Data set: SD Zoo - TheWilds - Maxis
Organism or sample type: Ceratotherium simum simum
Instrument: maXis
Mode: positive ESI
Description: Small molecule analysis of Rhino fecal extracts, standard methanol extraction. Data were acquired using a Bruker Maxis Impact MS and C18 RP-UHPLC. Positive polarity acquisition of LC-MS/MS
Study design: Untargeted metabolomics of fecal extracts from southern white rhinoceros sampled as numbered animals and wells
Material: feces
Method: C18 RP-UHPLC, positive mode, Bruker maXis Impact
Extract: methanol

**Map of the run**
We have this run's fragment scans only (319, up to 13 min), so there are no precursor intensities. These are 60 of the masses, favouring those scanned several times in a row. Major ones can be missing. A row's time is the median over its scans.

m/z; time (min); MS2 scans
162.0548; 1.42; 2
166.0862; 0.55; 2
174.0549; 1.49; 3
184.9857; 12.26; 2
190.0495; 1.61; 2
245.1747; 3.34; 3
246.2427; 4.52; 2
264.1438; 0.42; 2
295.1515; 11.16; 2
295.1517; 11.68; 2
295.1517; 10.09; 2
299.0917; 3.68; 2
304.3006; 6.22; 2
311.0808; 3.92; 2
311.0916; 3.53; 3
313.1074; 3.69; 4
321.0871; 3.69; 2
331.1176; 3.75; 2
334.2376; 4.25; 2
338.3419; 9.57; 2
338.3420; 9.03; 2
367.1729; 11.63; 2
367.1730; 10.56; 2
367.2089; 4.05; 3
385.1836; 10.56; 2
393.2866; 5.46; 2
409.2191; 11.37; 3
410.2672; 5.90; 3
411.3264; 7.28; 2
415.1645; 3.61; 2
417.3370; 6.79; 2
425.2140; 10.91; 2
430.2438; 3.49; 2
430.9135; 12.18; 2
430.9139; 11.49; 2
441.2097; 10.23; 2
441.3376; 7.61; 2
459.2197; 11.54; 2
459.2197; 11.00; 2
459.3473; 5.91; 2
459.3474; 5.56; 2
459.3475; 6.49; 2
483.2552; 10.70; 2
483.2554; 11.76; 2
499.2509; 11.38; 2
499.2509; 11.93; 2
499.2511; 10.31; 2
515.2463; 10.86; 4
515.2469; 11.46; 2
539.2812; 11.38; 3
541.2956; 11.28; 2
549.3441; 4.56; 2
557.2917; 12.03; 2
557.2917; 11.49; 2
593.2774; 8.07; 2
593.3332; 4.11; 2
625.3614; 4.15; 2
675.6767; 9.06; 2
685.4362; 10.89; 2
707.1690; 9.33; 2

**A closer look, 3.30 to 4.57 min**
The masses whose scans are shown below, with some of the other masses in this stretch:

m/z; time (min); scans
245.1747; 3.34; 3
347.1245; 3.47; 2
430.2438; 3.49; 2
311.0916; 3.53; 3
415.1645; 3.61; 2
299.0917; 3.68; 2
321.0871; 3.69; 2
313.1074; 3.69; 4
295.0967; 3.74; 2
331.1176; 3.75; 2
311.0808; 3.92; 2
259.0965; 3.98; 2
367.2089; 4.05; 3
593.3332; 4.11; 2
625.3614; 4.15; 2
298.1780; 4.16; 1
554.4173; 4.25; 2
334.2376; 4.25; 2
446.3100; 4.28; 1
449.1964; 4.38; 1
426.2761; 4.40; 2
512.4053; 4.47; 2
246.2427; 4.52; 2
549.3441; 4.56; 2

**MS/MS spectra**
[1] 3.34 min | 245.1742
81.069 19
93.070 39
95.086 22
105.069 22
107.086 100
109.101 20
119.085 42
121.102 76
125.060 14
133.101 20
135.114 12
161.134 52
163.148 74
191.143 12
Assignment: C13H25O4+; most likely C13H24O4 as [M+H]+. No structure assigned. Likely class: Prenol lipids.
Peak formulas, by exact mass:
  81.069 C6H9+
  93.070 C7H9+
  95.086 C7H11+
  105.069 C8H9+
  107.086 C8H11+
  109.101 C8H13+
  119.085 C9H11+
  121.102 C9H13+
  125.060 C7H9O2+
  133.101 C10H13+
  163.148 C12H19+
  191.143 C13H19O+ loss of 3 H2O

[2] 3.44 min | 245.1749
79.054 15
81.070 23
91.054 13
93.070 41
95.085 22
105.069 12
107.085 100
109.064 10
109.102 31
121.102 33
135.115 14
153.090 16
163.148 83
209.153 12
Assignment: Level 3: related to the [M+H]+ ion of 2-(7-hydroxy-6-methyloctyl)-2H-furan-5-one, CC(O)C(C)CCCCCC1C=CC(=O)O1, with +H2O (+18.0106 Da). That gives C13H25O4+. Treat the relationship as a lead only.
Peak formulas, by exact mass:
  79.054 C6H7+
  81.070 C6H9+
  91.054 C7H7+
  93.070 C7H9+
  95.085 C7H11+
  105.069 C8H9+
  107.085 C8H11+
  109.064 C7H9O+
  109.102 C8H13+
  121.102 C9H13+
  163.148 C12H19+

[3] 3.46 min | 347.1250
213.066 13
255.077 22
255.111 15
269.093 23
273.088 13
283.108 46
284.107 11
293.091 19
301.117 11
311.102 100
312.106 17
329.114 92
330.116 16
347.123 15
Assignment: C17H19N2O6+; most likely C17H18N2O6 as [M+H]+. No structure assigned.
Peak formulas, by exact mass:
  213.066 C12H9N2O2+
  255.077 C14H11N2O3+ loss of C3H8O3
  269.093 C15H13N2O3+ loss of C2H6O3
  273.088 C14H13N2O4+ loss of C3H6O2
  283.108 C16H15N2O3+ loss of CH2O2 + H2O
  293.091 C17H13N2O3+ loss of 3 H2O
  301.117 C16H17N2O4+ loss of CH2O2
  311.102 C17H15N2O4+ loss of 2 H2O
  329.114 C17H17N2O5+ loss of H2O
  347.123 C17H19N2O6+ (precursor)

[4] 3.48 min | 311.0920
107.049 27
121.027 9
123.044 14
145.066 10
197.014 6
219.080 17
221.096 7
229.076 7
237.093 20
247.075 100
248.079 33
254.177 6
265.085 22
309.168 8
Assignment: The ion is C18H15O5+. This ion alone may not settle the call.
Peak formulas, by exact mass:
  107.049 C7H7O+
  145.066 C10H9O+
  219.080 C16H11O+ loss of C2H4O4
  221.096 C16H13O+ loss of C2H2O4
  247.075 C17H11O2+ loss of CH2O2 + H2O

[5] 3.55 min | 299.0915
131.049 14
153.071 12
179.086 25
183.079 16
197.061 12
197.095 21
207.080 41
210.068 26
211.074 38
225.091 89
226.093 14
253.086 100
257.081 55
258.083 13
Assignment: The ion is C17H15O5+.
Peak formulas, by exact mass:
  131.049 C9H7O+
  179.086 C14H11+
  197.095 C14H13O+
  207.080 C15H11O+ loss of C2H4O4
  210.068 C14H10O2+•
  225.091 C15H13O2+ loss of C2H2O3
  253.086 C16H13O3+ loss of CH2O2
  257.081 C15H13O4+ loss of C2H2O

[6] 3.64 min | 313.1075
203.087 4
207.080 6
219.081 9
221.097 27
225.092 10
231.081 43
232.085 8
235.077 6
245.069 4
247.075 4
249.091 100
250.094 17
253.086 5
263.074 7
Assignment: C18H17O5+; most likely C18H16O5 as [M+H]+. No structure assigned.
Peak formulas, by exact mass:
  207.080 C15H11O+
  219.081 C16H11O+ loss of C2H6O4
  221.097 C16H13O+ loss of C2H4O4
  225.092 C15H13O2+ loss of C3H4O3
  231.081 C17H11O+
  247.075 C17H11O2+
  249.091 C17H13O2+ loss of CH2O2 + H2O
  253.086 C16H13O3+ loss of C2H4O2

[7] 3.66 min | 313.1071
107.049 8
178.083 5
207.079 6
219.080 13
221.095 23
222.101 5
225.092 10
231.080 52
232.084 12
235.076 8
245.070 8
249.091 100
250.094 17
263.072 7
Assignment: C18H17O5+; most likely C18H16O5 as [M+H]+. No structure assigned.
Peak formulas, by exact mass:
  107.049 C7H7O+
  219.080 C16H11O+ loss of C2H6O4
  221.095 C16H13O+ loss of C2H4O4
  225.092 C15H13O2+ loss of C3H4O3
  231.080 C17H11O+
  235.076 C16H11O2+ loss of C2H6O3
  249.091 C17H13O2+ loss of CH2O2 + H2O

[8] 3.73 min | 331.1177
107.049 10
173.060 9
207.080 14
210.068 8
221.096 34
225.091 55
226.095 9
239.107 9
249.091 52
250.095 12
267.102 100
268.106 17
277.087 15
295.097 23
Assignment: C18H19O6+; most likely C18H18O6 as [M+H]+. No structure assigned.
Peak formulas, by exact mass:
  107.049 C7H7O+
  173.060 C11H9O2+
  207.080 C15H11O+
  221.096 C16H13O+
  225.091 C15H13O2+
  239.107 C16H15O2+ loss of C2H4O4
  249.091 C17H13O2+
  267.102 C17H15O3+ loss of CH2O2 + H2O
  277.087 C18H13O3+ loss of 3 H2O
  295.097 C18H15O4+ loss of 2 H2O

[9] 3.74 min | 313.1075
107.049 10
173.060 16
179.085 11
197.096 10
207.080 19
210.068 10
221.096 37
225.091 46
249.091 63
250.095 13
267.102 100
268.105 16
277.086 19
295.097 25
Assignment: Appears at about the same time as scan 8, and together they fit one molecule, C18H18O6, as [M+H]+ there and [M+H-H2O]+ here. The ion is then C18H17O5+.
Peak formulas, by exact mass:
  107.049 C7H7O+
  173.060 C11H9O2+
  179.085 C14H11+
  197.096 C14H13O+
  207.080 C15H11O+
  221.096 C16H13O+ loss of C2H4O4
  225.091 C15H13O2+ loss of C3H4O3
  249.091 C17H13O2+ loss of CH2O2 + H2O
  267.102 C17H15O3+ loss of CH2O2
  277.086 C18H13O3+ loss of 2 H2O
  295.097 C18H15O4+ loss of H2O

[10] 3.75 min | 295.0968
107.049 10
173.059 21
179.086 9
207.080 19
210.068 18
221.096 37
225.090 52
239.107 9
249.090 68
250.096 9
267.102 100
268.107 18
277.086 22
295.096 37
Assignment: Appears at about the same time as scan 6, and together they fit one molecule, C18H16O5, as [M+H]+ there and [M+H-H2O]+ here. The ion is then C18H15O4+.
Peak formulas, by exact mass:
  107.049 C7H7O+
  173.059 C11H9O2+
  179.086 C14H11+
  207.080 C15H11O+ loss of C3H4O3
  210.068 C14H10O2+•
  221.096 C16H13O+ loss of C2H2O3
  225.090 C15H13O2+ loss of C3H2O2
  239.107 C16H15O2+ loss of C2O2
  249.090 C17H13O2+ loss of CH2O2
  267.102 C17H15O3+ loss of CO
  277.086 C18H13O3+ loss of H2O
  295.096 C18H15O4+ (precursor)

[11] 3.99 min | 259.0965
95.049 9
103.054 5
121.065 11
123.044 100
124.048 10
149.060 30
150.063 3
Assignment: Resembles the [M+H]+ spectrum of butein (O=C(C=Cc1ccc(O)c(O)c1)c1ccc(O)cc1O, m/z 273.0757); the precursor differs by +H2 -O. Likely C15H14O4, observed as [M+H]+. Likely change: a carbonyl reduced to CH2. Treat the relationship as a lead only.
Peak formulas, by exact mass:
  95.049 C6H7O+
  103.054 C8H7+
  121.065 C8H9O+
  149.060 C9H9O2+

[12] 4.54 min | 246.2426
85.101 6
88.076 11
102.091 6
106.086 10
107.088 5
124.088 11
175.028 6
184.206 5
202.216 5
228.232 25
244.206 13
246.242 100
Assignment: The ion is C14H32NO2+.
Peak formulas, by exact mass:
  85.101 C6H13+
  184.206 C12H26N+ loss of C2H6O2
  202.216 C12H28NO+ loss of C2H4O
  228.232 C14H30NO+ loss of H2O
  246.242 C14H32NO2+ (precursor)

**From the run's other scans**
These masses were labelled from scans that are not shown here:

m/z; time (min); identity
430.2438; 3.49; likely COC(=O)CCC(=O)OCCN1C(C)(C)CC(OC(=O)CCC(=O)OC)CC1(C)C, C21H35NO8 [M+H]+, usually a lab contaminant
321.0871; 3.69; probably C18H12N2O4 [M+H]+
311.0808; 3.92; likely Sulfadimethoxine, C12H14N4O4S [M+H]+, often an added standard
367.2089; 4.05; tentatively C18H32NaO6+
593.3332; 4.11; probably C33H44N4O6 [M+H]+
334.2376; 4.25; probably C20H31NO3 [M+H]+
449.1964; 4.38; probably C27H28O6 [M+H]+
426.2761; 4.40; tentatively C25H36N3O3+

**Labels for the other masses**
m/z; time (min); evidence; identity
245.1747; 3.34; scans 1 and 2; probably C13H24O4 [M+H]+
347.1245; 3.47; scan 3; probably C17H18N2O6 [M+H]+
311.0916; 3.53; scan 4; probably C18H15O5+
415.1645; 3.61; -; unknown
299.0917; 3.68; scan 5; C17H15O5+
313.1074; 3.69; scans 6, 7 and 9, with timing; probably [M+H-H2O]+ of the molecule that gives 331.1176 (C18H18O6)
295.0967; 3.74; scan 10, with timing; probably [M+H-2H2O]+ of the molecule that gives 331.1176 (C18H18O6)
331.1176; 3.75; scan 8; probably C18H18O6 [M+H]+
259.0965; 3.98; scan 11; probably C15H14O4 [M+H]+
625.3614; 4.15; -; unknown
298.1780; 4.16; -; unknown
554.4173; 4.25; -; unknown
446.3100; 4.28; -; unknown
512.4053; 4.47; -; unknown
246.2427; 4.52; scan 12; C14H32NO2+
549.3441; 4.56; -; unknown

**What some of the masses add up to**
- At 3.75 min, 3 masses probably come from one molecule, C18H18O6: 331.1176 [M+H]+, 313.1074 [M+H-H2O]+ and 295.0967 [M+H-2H2O]+.